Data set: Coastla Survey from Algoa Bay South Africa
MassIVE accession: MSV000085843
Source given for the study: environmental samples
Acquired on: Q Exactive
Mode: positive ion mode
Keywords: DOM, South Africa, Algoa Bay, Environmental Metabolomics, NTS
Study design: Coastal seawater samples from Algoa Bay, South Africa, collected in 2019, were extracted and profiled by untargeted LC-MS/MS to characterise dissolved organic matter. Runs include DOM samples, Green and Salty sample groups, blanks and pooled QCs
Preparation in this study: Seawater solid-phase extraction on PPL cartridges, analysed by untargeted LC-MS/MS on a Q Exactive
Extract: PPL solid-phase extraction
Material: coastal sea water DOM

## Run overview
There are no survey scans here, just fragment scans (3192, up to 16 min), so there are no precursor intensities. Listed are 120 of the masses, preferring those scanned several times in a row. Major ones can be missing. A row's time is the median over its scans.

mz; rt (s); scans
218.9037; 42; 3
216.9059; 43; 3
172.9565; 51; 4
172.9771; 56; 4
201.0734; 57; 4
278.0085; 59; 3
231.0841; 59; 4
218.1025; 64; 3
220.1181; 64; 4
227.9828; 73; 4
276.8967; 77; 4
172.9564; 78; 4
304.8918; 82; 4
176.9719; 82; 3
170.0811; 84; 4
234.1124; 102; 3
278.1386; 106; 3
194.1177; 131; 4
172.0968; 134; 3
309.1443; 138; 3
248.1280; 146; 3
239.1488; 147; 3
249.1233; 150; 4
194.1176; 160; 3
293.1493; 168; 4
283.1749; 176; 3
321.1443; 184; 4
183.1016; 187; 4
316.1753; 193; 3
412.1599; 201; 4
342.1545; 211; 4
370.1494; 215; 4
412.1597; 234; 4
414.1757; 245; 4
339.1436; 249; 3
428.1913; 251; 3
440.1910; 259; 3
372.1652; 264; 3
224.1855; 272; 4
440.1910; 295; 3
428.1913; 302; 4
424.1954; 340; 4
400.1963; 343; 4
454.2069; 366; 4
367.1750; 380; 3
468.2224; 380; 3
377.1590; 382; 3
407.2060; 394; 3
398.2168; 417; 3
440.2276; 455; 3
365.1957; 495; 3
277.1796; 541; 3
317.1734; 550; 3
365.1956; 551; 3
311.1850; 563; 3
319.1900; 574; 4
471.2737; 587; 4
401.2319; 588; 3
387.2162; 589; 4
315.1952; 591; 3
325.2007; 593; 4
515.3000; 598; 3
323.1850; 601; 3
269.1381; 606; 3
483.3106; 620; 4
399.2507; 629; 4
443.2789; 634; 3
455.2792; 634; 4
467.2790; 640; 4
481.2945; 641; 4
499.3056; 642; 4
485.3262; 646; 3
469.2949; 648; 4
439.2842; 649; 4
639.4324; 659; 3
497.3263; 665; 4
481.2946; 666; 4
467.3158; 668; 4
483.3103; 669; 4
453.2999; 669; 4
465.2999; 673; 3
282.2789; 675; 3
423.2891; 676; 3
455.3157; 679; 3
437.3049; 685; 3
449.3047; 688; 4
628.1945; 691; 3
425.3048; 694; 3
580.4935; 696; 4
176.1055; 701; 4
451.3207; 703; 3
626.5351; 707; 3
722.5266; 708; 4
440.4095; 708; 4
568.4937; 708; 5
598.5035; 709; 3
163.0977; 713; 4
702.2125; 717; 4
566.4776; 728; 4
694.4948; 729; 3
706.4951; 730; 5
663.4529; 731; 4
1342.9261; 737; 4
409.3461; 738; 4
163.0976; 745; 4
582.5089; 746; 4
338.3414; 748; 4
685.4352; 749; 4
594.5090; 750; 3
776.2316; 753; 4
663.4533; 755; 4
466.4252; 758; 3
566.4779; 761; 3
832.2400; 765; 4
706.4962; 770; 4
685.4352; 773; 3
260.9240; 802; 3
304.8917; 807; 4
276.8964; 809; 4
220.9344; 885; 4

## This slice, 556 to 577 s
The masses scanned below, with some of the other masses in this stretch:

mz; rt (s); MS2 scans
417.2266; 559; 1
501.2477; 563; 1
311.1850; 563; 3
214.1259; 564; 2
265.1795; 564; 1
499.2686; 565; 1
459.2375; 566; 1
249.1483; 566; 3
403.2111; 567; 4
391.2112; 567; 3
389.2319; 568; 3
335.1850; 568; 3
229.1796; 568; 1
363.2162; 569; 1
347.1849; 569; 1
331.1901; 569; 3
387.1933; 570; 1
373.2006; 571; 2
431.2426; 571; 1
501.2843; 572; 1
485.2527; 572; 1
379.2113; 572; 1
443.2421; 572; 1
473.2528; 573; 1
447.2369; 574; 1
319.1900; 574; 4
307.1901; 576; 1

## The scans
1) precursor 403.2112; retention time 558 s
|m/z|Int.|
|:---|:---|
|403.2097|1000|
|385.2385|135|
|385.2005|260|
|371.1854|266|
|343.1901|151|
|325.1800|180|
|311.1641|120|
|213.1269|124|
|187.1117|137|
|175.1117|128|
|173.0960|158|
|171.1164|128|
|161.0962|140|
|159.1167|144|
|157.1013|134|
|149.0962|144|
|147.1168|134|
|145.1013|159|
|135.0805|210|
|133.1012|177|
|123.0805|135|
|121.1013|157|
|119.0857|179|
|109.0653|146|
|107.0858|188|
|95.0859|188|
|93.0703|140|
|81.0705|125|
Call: Ion formula C23H31O6+; adduct and structure open. Confidence 1.00.
Fragment ions:
- 81.0705 = C6H9+
- 93.0703 = C7H9+
- 95.0859 = C7H11+
- 107.0858 = C8H11+
- 109.0653 = C7H9O+
- 119.0857 = C9H11+
- 147.1168 = C11H15+
- 171.1164 = C13H15+
- 213.1269 = C15H17O+
- 311.1641 = C20H23O3+ (C3H8O3 lost)
- 325.1800 = C21H25O3+ (C2H6O3 lost)
- 343.1901 = C21H27O4+ (C2H4O2 lost)
- 371.1854 = C22H27O5+ (CH4O lost)
- 385.2005 = C23H29O5+ (H2O lost)
- 403.2097 = C23H31O6+ precursor

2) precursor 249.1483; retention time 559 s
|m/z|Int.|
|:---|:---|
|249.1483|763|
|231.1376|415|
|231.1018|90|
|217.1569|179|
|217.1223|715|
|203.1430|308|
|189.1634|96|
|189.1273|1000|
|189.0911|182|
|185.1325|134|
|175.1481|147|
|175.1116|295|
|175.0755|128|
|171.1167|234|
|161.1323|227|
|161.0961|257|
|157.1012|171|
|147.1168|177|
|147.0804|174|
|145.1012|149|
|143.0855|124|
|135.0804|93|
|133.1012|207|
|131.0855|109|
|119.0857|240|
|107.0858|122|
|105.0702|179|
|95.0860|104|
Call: Ion formula C15H21O3+; adduct and structure open. Confidence 1.00.
Fragment ions:
- 95.0860 = C7H11+
- 105.0702 = C8H9+
- 107.0858 = C8H11+
- 119.0857 = C9H11+
- 131.0855 = C10H11+
- 143.0855 = C11H11+
- 147.0804 = C10H11O+
- 147.1168 = C11H15+
- 161.1323 = C12H17+ (C3H4O3 lost)
- 171.1167 = C13H15+ (C2H6O3 lost)
- 175.0755 = C11H11O2+ (C4H10O lost)
- 175.1481 = C13H19+ (C2H2O3 lost)
- 185.1325 = C14H17+ (CH2O2 + H2O lost)
- 189.0911 = C12H13O2+ (C3H8O lost)
- 189.1273 = C13H17O+ (C2H4O2 lost)
- 203.1430 = C14H19O+ (CH2O2 lost)
- 217.1223 = C14H17O2+ (CH4O lost)
- 231.1376 = C15H19O2+ (H2O lost)
- 249.1483 = C15H21O3+ precursor

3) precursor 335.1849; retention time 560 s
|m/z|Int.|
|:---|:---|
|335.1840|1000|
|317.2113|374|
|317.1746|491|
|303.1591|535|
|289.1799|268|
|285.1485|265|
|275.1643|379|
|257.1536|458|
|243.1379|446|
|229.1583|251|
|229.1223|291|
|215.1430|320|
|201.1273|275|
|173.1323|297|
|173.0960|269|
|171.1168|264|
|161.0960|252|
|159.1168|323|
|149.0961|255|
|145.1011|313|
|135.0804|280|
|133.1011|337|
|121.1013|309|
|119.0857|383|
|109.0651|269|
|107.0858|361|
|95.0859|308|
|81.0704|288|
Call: Ion formula C19H27O5+; adduct and structure open. Confidence 1.00.
Fragment ions:
- 81.0704 = C6H9+
- 95.0859 = C7H11+
- 107.0858 = C8H11+
- 109.0651 = C7H9O+
- 119.0857 = C9H11+
- 171.1168 = C13H15+
- 173.1323 = C13H17+
- 201.1273 = C14H17O+
- 215.1430 = C15H19O+
- 229.1223 = C15H17O2+
- 229.1583 = C16H21O+
- 243.1379 = C16H19O2+ (C3H8O3 lost)
- 257.1536 = C17H21O2+ (C2H6O3 lost)
- 275.1643 = C17H23O3+ (C2H4O2 lost)
- 285.1485 = C18H21O3+
- 289.1799 = C18H25O3+ (CH2O2 lost)
- 303.1591 = C18H23O4+ (CH4O lost)
- 317.1746 = C19H25O4+ (H2O lost)
- 335.1840 = C19H27O5+ precursor

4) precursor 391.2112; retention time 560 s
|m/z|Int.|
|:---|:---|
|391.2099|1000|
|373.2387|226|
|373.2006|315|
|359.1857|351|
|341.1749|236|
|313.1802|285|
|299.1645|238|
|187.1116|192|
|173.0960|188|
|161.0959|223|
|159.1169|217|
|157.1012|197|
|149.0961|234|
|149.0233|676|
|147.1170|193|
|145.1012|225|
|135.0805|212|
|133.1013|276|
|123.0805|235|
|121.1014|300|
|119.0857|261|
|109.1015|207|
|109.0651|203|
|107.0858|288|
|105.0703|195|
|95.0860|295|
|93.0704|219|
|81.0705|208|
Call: Ion formula C22H31O6+; adduct and structure open. Confidence 1.00. Class: Prenol lipids.
Fragment ions:
- 81.0705 = C6H9+
- 93.0704 = C7H9+
- 95.0860 = C7H11+
- 105.0703 = C8H9+
- 107.0858 = C8H11+
- 109.0651 = C7H9O+
- 109.1015 = C8H13+
- 119.0857 = C9H11+
- 147.1170 = C11H15+
- 149.0233 = C8H5O3+
- 299.1645 = C19H23O3+ (C3H8O3 lost)
- 313.1802 = C20H25O3+ (C2H6O3 lost)
- 341.1749 = C21H25O4+
- 359.1857 = C21H27O5+ (CH4O lost)
- 373.2006 = C22H29O5+ (H2O lost)
- 391.2099 = C22H31O6+ precursor

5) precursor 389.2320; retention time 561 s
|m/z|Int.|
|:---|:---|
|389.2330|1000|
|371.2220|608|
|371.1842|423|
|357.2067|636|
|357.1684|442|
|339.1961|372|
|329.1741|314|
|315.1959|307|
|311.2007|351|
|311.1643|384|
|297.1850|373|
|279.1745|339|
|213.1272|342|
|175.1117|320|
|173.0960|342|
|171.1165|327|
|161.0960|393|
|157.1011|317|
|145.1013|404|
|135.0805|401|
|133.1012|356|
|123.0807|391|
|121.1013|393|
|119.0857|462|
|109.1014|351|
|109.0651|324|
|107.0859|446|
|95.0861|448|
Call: Ion formula C23H33O5+; adduct and structure open. Confidence 0.99.
Fragment ions:
- 95.0861 = C7H11+
- 107.0859 = C8H11+
- 109.0651 = C7H9O+
- 109.1014 = C8H13+
- 119.0857 = C9H11+
- 171.1165 = C13H15+
- 213.1272 = C15H17O+
- 279.1745 = C20H23O+
- 297.1850 = C20H25O2+ (C3H8O3 lost)
- 311.1643 = C20H23O3+
- 311.2007 = C21H27O2+ (C2H6O3 lost)
- 315.1959 = C20H27O3+ (C3H6O2 lost)
- 329.1741 = C20H25O4+ (C3H8O lost)
- 339.1961 = C22H27O3+
- 357.2067 = C22H29O4+ (CH4O lost)
- 371.2220 = C23H31O4+ (H2O lost)
- 389.2330 = C23H33O5+ precursor

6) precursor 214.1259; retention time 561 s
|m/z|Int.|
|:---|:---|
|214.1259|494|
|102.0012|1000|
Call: Likely Octhilinone, CCCCCCCCn1sccc1=O (C11H19NOS, [M+H]+). This scan alone may not settle the call. Confidence 0.86.
Chance of each structure for C11H19NOS [M+H]+:
- Octhilinone, CCCCCCCCn1sccc1=O 0.86
- 2-octoxy-1,3-thiazole, CCCCCCCCOc1nccs1 0.03
- none of these 0.11
Fragment ions:
- 102.0012 = C3H4NOS+
- 214.1259 = C11H20NOS+ precursor

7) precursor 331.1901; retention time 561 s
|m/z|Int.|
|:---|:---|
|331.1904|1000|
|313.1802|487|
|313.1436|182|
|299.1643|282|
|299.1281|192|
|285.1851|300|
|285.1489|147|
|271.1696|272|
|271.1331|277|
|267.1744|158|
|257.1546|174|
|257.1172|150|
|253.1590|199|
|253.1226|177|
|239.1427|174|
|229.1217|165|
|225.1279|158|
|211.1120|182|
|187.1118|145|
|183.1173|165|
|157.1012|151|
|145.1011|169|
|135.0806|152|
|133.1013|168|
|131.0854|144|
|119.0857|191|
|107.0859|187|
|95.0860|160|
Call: Ion formula C20H27O4+; adduct and structure open. Confidence 1.00.
Fragment ions:
- 95.0860 = C7H11+
- 107.0859 = C8H11+
- 119.0857 = C9H11+
- 131.0854 = C10H11+
- 183.1173 = C14H15+
- 211.1120 = C15H15O+
- 225.1279 = C16H17O+
- 229.1217 = C15H17O2+
- 239.1427 = C17H19O+ (C3H8O3 lost)
- 253.1226 = C17H17O2+
- 253.1590 = C18H21O+ (C2H6O3 lost)
- 257.1172 = C16H17O3+ (C4H10O lost)
- 257.1546 = C17H21O2+ (C3H6O2 lost)
- 267.1744 = C19H23O+ (CH2O2 + H2O lost)
- 271.1331 = C17H19O3+ (C3H8O lost)
- 271.1696 = C18H23O2+ (C2H4O2 lost)
- 285.1489 = C18H21O3+ (C2H6O lost)
- 285.1851 = C19H25O2+ (CH2O2 lost)
- 299.1643 = C19H23O3+ (CH4O lost)
- 313.1802 = C20H25O3+ (H2O lost)
- 331.1904 = C20H27O4+ precursor

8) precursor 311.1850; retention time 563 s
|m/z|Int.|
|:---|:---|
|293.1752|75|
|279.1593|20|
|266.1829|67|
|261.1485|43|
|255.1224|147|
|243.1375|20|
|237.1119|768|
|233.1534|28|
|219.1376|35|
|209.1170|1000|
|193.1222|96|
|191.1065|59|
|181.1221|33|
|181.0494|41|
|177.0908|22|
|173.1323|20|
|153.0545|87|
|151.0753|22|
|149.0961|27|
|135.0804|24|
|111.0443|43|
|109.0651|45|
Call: Ion formula probably C17H27O5+. Confidence 0.83.
Fragment ions:
- 109.0651 = C7H9O+
- 111.0443 = C6H7O2+
- 153.0545 = C8H9O3+
- 181.0494 = C9H9O4+
- 191.1065 = C12H15O2+
- 193.1222 = C12H17O2+
- 209.1170 = C12H17O3+
- 237.1119 = C13H17O4+ (C4H10O lost)
- 255.1224 = C13H19O5+ (C4H8 lost)
- 261.1485 = C16H21O3+
- 293.1752 = C17H25O4+ (H2O lost)

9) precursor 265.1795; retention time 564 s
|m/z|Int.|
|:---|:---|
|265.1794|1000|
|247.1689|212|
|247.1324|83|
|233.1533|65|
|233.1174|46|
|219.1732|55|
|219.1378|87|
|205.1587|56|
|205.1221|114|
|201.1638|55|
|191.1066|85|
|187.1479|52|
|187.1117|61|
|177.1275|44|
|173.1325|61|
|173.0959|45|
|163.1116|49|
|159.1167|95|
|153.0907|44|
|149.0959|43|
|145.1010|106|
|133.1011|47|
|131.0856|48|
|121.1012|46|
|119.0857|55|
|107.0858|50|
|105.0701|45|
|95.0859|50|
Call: Ion formula C16H25O3+; adduct and structure open. Confidence 0.99.
Fragment ions:
- 95.0859 = C7H11+
- 105.0701 = C8H9+
- 107.0858 = C8H11+
- 119.0857 = C9H11+
- 131.0856 = C10H11+
- 153.0907 = C9H13O2+
- 163.1116 = C11H15O+
- 173.1325 = C13H17+ (C3H8O3 lost)
- 177.1275 = C12H17O+ (C4H8O2 lost)
- 187.1479 = C14H19+ (C2H6O3 lost)
- 191.1066 = C12H15O2+ (C4H10O lost)
- 201.1638 = C15H21+ (CH2O2 + H2O lost)
- 205.1221 = C13H17O2+ (C3H8O lost)
- 205.1587 = C14H21O+ (C2H4O2 lost)
- 219.1378 = C14H19O2+ (C2H6O lost)
- 233.1533 = C15H21O2+ (CH4O lost)
- 247.1689 = C16H23O2+ (H2O lost)
- 265.1794 = C16H25O3+ precursor

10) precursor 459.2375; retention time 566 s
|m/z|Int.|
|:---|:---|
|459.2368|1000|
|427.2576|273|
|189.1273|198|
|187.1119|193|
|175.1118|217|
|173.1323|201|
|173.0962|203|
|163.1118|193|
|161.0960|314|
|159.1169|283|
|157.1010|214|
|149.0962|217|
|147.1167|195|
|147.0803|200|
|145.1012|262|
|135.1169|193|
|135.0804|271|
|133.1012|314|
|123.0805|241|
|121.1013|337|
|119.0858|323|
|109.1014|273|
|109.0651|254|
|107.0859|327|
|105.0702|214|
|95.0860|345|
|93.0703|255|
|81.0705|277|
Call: Ion formula C26H35O7+; adduct and structure open. Confidence 1.00.
Fragment ions:
- 81.0705 = C6H9+
- 93.0703 = C7H9+
- 95.0860 = C7H11+
- 105.0702 = C8H9+
- 107.0859 = C8H11+
- 109.0651 = C7H9O+
- 109.1014 = C8H13+
- 119.0858 = C9H11+
- 135.1169 = C10H15+
- 147.0803 = C10H11O+
- 147.1167 = C11H15+
- 163.1118 = C11H15O+
- 173.1323 = C13H17+
- 189.1273 = C13H17O+
- 459.2368 = C26H35O7+ precursor

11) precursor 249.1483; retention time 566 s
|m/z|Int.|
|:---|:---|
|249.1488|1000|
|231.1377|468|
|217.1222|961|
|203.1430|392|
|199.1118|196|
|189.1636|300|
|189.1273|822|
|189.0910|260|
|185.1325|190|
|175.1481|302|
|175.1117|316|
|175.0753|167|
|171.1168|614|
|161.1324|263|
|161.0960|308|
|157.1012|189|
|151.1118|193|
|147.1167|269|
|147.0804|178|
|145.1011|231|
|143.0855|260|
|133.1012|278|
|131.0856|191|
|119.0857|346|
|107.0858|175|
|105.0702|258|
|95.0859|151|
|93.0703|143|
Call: Ion formula C15H21O3+; adduct and structure open. Confidence 1.00.
Fragment ions:
- 93.0703 = C7H9+
- 95.0859 = C7H11+
- 105.0702 = C8H9+
- 107.0858 = C8H11+
- 119.0857 = C9H11+
- 131.0856 = C10H11+
- 143.0855 = C11H11+
- 147.0804 = C10H11O+
- 147.1167 = C11H15+
- 151.1118 = C10H15O+ (C5H6O2 lost)
- 161.1324 = C12H17+ (C3H4O3 lost)
- 171.1168 = C13H15+ (C2H6O3 lost)
- 175.0753 = C11H11O2+ (C4H10O lost)
- 175.1481 = C13H19+ (C2H2O3 lost)
- 185.1325 = C14H17+ (CH2O2 + H2O lost)
- 189.0910 = C12H13O2+ (C3H8O lost)
- 189.1273 = C13H17O+ (C2H4O2 lost)
- 199.1118 = C14H15O+
- 203.1430 = C14H19O+ (CH2O2 lost)
- 217.1222 = C14H17O2+ (CH4O lost)
- 231.1377 = C15H19O2+ (H2O lost)
- 249.1488 = C15H21O3+ precursor

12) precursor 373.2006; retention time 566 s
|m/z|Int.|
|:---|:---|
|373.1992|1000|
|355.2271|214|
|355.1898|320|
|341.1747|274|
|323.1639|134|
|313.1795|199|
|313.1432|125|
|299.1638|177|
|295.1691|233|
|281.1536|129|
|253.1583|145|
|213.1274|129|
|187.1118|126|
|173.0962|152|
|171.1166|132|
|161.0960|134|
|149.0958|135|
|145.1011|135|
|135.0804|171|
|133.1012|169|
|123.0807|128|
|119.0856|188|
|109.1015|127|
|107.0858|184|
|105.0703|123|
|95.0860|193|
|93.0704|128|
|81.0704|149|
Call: Ion formula C22H29O5+; adduct and structure open. Confidence 1.00.
Fragment ions:
- 81.0704 = C6H9+
- 93.0704 = C7H9+
- 95.0860 = C7H11+
- 105.0703 = C8H9+
- 107.0858 = C8H11+
- 109.1015 = C8H13+
- 119.0856 = C9H11+
- 171.1166 = C13H15+
- 213.1274 = C15H17O+
- 253.1583 = C18H21O+
- 281.1536 = C19H21O2+ (C3H8O3 lost)
- 295.1691 = C20H23O2+ (C2H6O3 lost)
- 299.1638 = C19H23O3+ (C3H6O2 lost)
- 313.1432 = C19H21O4+ (C3H8O lost)
- 313.1795 = C20H25O3+ (C2H4O2 lost)
- 323.1639 = C21H23O3+
- 341.1747 = C21H25O4+ (CH4O lost)
- 355.1898 = C22H27O4+ (H2O lost)
- 373.1992 = C22H29O5+ precursor

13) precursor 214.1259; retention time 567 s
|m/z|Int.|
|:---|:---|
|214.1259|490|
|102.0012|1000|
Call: C11H19NOS, seen as [M+H]+; assigned to Octhilinone, CCCCCCCCn1sccc1=O. Confidence 0.93.
Chance of each structure for C11H19NOS [M+H]+:
- Octhilinone, CCCCCCCCn1sccc1=O 0.93
- 2-octoxy-1,3-thiazole, CCCCCCCCOc1nccs1 0.03
- none of these 0.04
Fragment ions:
- 102.0012 = C3H4NOS+
- 214.1259 = C11H20NOS+ precursor

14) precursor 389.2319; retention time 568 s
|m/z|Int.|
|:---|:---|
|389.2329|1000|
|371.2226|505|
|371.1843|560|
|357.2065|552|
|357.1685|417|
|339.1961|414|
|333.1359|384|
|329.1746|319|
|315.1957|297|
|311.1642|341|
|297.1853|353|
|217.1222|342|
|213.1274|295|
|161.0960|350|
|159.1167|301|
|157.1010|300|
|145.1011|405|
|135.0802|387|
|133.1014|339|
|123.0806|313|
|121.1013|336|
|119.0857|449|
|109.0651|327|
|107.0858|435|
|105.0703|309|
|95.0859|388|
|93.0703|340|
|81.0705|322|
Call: Ion formula C23H33O5+; adduct and structure open. Confidence 1.00.
Fragment ions:
- 81.0705 = C6H9+
- 93.0703 = C7H9+
- 95.0859 = C7H11+
- 105.0703 = C8H9+
- 107.0858 = C8H11+
- 109.0651 = C7H9O+
- 119.0857 = C9H11+
- 213.1274 = C15H17O+
- 217.1222 = C14H17O2+
- 297.1853 = C20H25O2+ (C3H8O3 lost)
- 311.1642 = C20H23O3+
- 315.1957 = C20H27O3+ (C3H6O2 lost)
- 329.1746 = C20H25O4+ (C3H8O lost)
- 339.1961 = C22H27O3+
- 357.2065 = C22H29O4+ (CH4O lost)
- 371.2226 = C23H31O4+ (H2O lost)
- 389.2329 = C23H33O5+ precursor

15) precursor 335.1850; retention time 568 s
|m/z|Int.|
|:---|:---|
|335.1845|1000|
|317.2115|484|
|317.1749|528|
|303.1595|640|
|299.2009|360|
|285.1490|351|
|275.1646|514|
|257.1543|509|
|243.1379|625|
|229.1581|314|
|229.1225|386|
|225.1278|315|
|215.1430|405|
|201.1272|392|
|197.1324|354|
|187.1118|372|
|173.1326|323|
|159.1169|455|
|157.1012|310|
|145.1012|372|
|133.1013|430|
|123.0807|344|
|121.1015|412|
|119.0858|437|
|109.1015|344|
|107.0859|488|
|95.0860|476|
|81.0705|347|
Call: Ion formula C19H27O5+; adduct and structure open. Confidence 1.00.
Fragment ions:
- 81.0705 = C6H9+
- 95.0860 = C7H11+
- 107.0859 = C8H11+
- 109.1015 = C8H13+
- 119.0858 = C9H11+
- 173.1326 = C13H17+
- 197.1324 = C15H17+
- 201.1272 = C14H17O+
- 215.1430 = C15H19O+
- 225.1278 = C16H17O+
- 229.1225 = C15H17O2+
- 229.1581 = C16H21O+
- 243.1379 = C16H19O2+ (C3H8O3 lost)
- 257.1543 = C17H21O2+ (C2H6O3 lost)
- 275.1646 = C17H23O3+ (C2H4O2 lost)
- 285.1490 = C18H21O3+
- 303.1595 = C18H23O4+ (CH4O lost)
- 317.1749 = C19H25O4+ (H2O lost)
- 335.1845 = C19H27O5+ precursor

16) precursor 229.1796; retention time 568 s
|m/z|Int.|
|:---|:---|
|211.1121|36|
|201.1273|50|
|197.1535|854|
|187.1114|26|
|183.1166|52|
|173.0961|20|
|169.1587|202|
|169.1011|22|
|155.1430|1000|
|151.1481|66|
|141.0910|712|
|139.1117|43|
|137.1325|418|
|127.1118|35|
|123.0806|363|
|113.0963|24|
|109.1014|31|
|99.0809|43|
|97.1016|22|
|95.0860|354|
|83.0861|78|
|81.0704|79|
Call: Ion C13H25O3+, likely [M+H]+ of C13H24O3; structure open. Confidence 0.99.
Fragment ions:
- 81.0704 = C6H9+
- 83.0861 = C6H11+
- 95.0860 = C7H11+
- 99.0809 = C6H11O+
- 137.1325 = C10H17+ (C3H8O3 lost)
- 139.1117 = C9H15O+ (C4H10O2 lost)
- 141.0910 = C8H13O2+ (C5H12O lost)
- 151.1481 = C11H19+ (C2H6O3 lost)
- 155.1430 = C10H19O+ (C3H6O2 lost)
- 169.1587 = C11H21O+ (C2H4O2 lost)
- 197.1535 = C12H21O2+ (CH4O lost)

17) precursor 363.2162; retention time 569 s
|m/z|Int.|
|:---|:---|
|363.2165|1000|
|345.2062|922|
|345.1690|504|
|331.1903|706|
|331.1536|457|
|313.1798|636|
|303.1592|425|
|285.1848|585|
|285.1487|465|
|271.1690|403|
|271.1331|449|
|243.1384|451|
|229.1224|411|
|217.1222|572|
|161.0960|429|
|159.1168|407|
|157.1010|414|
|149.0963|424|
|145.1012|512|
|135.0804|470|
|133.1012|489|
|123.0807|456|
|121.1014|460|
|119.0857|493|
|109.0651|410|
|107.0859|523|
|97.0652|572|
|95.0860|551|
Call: Ion formula C21H31O5+; adduct and structure open. Confidence 1.00.
Chance of each structure for C21H30O5 [M+H]+:
- COC1CC2C3(C)CCC(OC3=O)C2(C)C23CCC(C(C)C)(C=C12)OO3 0.06
- CC(C)C12C=C3C(O)CC4C5(C)CCC(OC(=O)C5)C4(C)C3(CC1)OO2 0.04
- 17,21-dihydroxy-5beta-pregnane-3,11,20-trione, CC12CCC(=O)CC1CCC1C2C(=O)CC2(C)C1CCC2(O)C(=O)CO 0.04
- COC(=O)C1CC(=O)C(C(C)C)CC2=C(C)C3CCC(C)(O2)C3C(=O)C1 0.03
- none of these 0.83
Fragment ions:
- 95.0860 = C7H11+
- 97.0652 = C6H9O+
- 107.0859 = C8H11+
- 109.0651 = C7H9O+
- 119.0857 = C9H11+
- 217.1222 = C14H17O2+
- 229.1224 = C15H17O2+
- 243.1384 = C16H19O2+
- 271.1690 = C18H23O2+ (C3H8O3 lost)
- 285.1487 = C18H21O3+
- 285.1848 = C19H25O2+ (C2H6O3 lost)
- 303.1592 = C18H23O4+ (C3H8O lost)
- 313.1798 = C20H25O3+
- 331.1903 = C20H27O4+ (CH4O lost)
- 345.2062 = C21H29O4+ (H2O lost)
- 363.2165 = C21H31O5+ precursor

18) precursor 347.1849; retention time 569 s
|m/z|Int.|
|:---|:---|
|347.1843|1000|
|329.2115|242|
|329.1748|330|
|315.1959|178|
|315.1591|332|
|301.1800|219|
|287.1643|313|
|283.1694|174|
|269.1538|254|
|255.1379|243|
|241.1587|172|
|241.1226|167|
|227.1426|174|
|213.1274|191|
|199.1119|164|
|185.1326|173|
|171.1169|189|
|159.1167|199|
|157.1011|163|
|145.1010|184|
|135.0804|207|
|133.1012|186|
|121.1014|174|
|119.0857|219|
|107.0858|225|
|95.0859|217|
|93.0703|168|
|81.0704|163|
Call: Ion formula C20H27O5+; adduct and structure open. Confidence 1.00.
Fragment ions:
- 81.0704 = C6H9+
- 93.0703 = C7H9+
- 95.0859 = C7H11+
- 107.0858 = C8H11+
- 119.0857 = C9H11+
- 171.1169 = C13H15+
- 185.1326 = C14H17+
- 199.1119 = C14H15O+
- 213.1274 = C15H17O+
- 227.1426 = C16H19O+
- 241.1226 = C16H17O2+
- 241.1587 = C17H21O+
- 255.1379 = C17H19O2+ (C3H8O3 lost)
- 269.1538 = C18H21O2+ (C2H6O3 lost)
- 283.1694 = C19H23O2+ (CH2O2 + H2O lost)
- 287.1643 = C18H23O3+ (C2H4O2 lost)
- 301.1800 = C19H25O3+ (CH2O2 lost)
- 315.1591 = C19H23O4+ (CH4O lost)
- 329.1748 = C20H25O4+ (H2O lost)
- 347.1843 = C20H27O5+ precursor

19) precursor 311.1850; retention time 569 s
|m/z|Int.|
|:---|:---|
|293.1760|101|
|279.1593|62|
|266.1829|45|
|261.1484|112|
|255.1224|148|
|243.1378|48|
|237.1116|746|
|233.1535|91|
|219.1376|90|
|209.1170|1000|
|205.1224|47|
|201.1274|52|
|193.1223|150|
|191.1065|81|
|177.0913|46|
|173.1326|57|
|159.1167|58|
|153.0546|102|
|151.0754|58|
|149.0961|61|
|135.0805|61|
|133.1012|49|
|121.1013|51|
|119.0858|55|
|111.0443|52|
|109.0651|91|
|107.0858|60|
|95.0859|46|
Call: Ion formula probably C17H27O5+. Confidence 0.83.
Fragment ions:
- 95.0859 = C7H11+
- 107.0858 = C8H11+
- 109.0651 = C7H9O+
- 111.0443 = C6H7O2+
- 119.0858 = C9H11+
- 151.0754 = C9H11O2+
- 153.0546 = C8H9O3+
- 173.1326 = C13H17+
- 177.0913 = C11H13O2+
- 191.1065 = C12H15O2+
- 193.1223 = C12H17O2+
- 201.1274 = C14H17O+
- 205.1224 = C13H17O2+
- 209.1170 = C12H17O3+
- 219.1376 = C14H19O2+ (C3H8O3 lost)
- 233.1535 = C15H21O2+ (C2H6O3 lost)
- 237.1116 = C13H17O4+ (C4H10O lost)
- 243.1378 = C16H19O2+
- 255.1224 = C13H19O5+ (C4H8 lost)
- 261.1484 = C16H21O3+
- 279.1593 = C16H23O4+ (CH4O lost)

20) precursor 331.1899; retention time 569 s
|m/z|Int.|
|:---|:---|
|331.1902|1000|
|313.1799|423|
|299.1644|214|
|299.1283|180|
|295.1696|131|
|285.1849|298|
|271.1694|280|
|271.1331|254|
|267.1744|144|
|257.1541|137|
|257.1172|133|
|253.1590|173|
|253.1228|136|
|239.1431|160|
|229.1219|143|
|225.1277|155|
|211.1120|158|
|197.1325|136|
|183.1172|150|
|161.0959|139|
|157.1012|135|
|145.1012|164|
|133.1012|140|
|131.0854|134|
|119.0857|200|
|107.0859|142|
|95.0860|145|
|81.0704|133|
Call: Ion formula C20H27O4+; adduct and structure open. Confidence 1.00.
Fragment ions:
- 81.0704 = C6H9+
- 95.0860 = C7H11+
- 107.0859 = C8H11+
- 119.0857 = C9H11+
- 131.0854 = C10H11+
- 183.1172 = C14H15+
- 197.1325 = C15H17+
- 211.1120 = C15H15O+
- 225.1277 = C16H17O+
- 229.1219 = C15H17O2+
- 239.1431 = C17H19O+ (C3H8O3 lost)
- 253.1228 = C17H17O2+
- 253.1590 = C18H21O+ (C2H6O3 lost)
- 257.1172 = C16H17O3+ (C4H10O lost)
- 257.1541 = C17H21O2+ (C3H6O2 lost)
- 267.1744 = C19H23O+ (CH2O2 + H2O lost)
- 271.1331 = C17H19O3+ (C3H8O lost)
- 271.1694 = C18H23O2+ (C2H4O2 lost)
- 285.1849 = C19H25O2+ (CH2O2 lost)
- 295.1696 = C20H23O2+ (2 H2O lost)
- 299.1644 = C19H23O3+ (CH4O lost)
- 313.1799 = C20H25O3+ (H2O lost)
- 331.1902 = C20H27O4+ precursor

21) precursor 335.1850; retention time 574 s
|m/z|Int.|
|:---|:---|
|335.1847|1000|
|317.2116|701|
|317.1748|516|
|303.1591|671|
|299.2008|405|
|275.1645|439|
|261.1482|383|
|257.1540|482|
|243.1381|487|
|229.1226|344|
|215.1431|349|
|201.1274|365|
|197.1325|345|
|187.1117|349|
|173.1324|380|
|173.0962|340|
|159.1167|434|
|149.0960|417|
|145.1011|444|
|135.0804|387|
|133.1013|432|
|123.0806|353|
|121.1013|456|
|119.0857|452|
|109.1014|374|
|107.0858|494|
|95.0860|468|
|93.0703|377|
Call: Ion formula C19H27O5+; adduct and structure open. Confidence 1.00.
Fragment ions:
- 93.0703 = C7H9+
- 95.0860 = C7H11+
- 107.0858 = C8H11+
- 109.1014 = C8H13+
- 119.0857 = C9H11+
- 173.1324 = C13H17+
- 197.1325 = C15H17+
- 201.1274 = C14H17O+
- 215.1431 = C15H19O+
- 229.1226 = C15H17O2+
- 243.1381 = C16H19O2+ (C3H8O3 lost)
- 257.1540 = C17H21O2+ (C2H6O3 lost)
- 261.1482 = C16H21O3+ (C3H6O2 lost)
- 275.1645 = C17H23O3+ (C2H4O2 lost)
- 303.1591 = C18H23O4+ (CH4O lost)
- 317.1748 = C19H25O4+ (H2O lost)
- 335.1847 = C19H27O5+ precursor

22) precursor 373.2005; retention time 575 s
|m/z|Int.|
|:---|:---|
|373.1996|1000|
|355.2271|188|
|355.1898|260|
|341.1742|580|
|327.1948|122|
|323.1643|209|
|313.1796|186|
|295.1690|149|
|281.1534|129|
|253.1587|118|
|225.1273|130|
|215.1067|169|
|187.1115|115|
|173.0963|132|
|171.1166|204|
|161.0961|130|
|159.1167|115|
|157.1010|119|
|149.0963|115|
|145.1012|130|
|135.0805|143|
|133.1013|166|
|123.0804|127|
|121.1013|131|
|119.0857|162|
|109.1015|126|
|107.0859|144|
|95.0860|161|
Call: Ion formula C22H29O5+; adduct and structure open. Confidence 1.00.
Fragment ions:
- 95.0860 = C7H11+
- 107.0859 = C8H11+
- 109.1015 = C8H13+
- 119.0857 = C9H11+
- 171.1166 = C13H15+
- 215.1067 = C14H15O2+
- 225.1273 = C16H17O+
- 253.1587 = C18H21O+
- 281.1534 = C19H21O2+ (C3H8O3 lost)
- 295.1690 = C20H23O2+ (C2H6O3 lost)
- 313.1796 = C20H25O3+ (C2H4O2 lost)
- 323.1643 = C21H23O3+
- 327.1948 = C21H27O3+ (CH2O2 lost)
- 341.1742 = C21H25O4+ (CH4O lost)
- 355.1898 = C22H27O4+ (H2O lost)
- 373.1996 = C22H29O5+ precursor

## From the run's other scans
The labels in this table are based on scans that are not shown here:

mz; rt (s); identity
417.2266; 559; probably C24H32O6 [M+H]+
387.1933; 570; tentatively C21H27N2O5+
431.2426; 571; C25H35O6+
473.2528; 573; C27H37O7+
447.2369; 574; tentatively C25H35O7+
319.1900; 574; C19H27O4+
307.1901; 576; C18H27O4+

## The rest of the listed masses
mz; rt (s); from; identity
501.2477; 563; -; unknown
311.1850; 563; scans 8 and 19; tentatively C17H27O5+
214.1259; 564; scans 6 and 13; likely Octhilinone, C11H19NOS [M+H]+, usually a lab contaminant
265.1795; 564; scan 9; C16H25O3+
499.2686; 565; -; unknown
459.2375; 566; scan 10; C26H35O7+
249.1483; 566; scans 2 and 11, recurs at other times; C15H21O3+ (perhaps background, or a peak's tail)
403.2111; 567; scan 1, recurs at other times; C23H31O6+ (perhaps background, or a peak's tail)
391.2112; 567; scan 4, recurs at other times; C22H31O6+ (perhaps background, or a peak's tail)
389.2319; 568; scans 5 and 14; C23H33O5+
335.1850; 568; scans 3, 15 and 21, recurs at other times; C19H27O5+ (perhaps background, or a peak's tail)
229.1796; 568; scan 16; probably C13H24O3 [M+H]+
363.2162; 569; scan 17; C21H31O5+
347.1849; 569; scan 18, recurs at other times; C20H27O5+ (perhaps background, or a peak's tail)
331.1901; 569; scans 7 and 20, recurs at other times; C20H27O4+ (perhaps background, or a peak's tail)
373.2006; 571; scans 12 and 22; C22H29O5+
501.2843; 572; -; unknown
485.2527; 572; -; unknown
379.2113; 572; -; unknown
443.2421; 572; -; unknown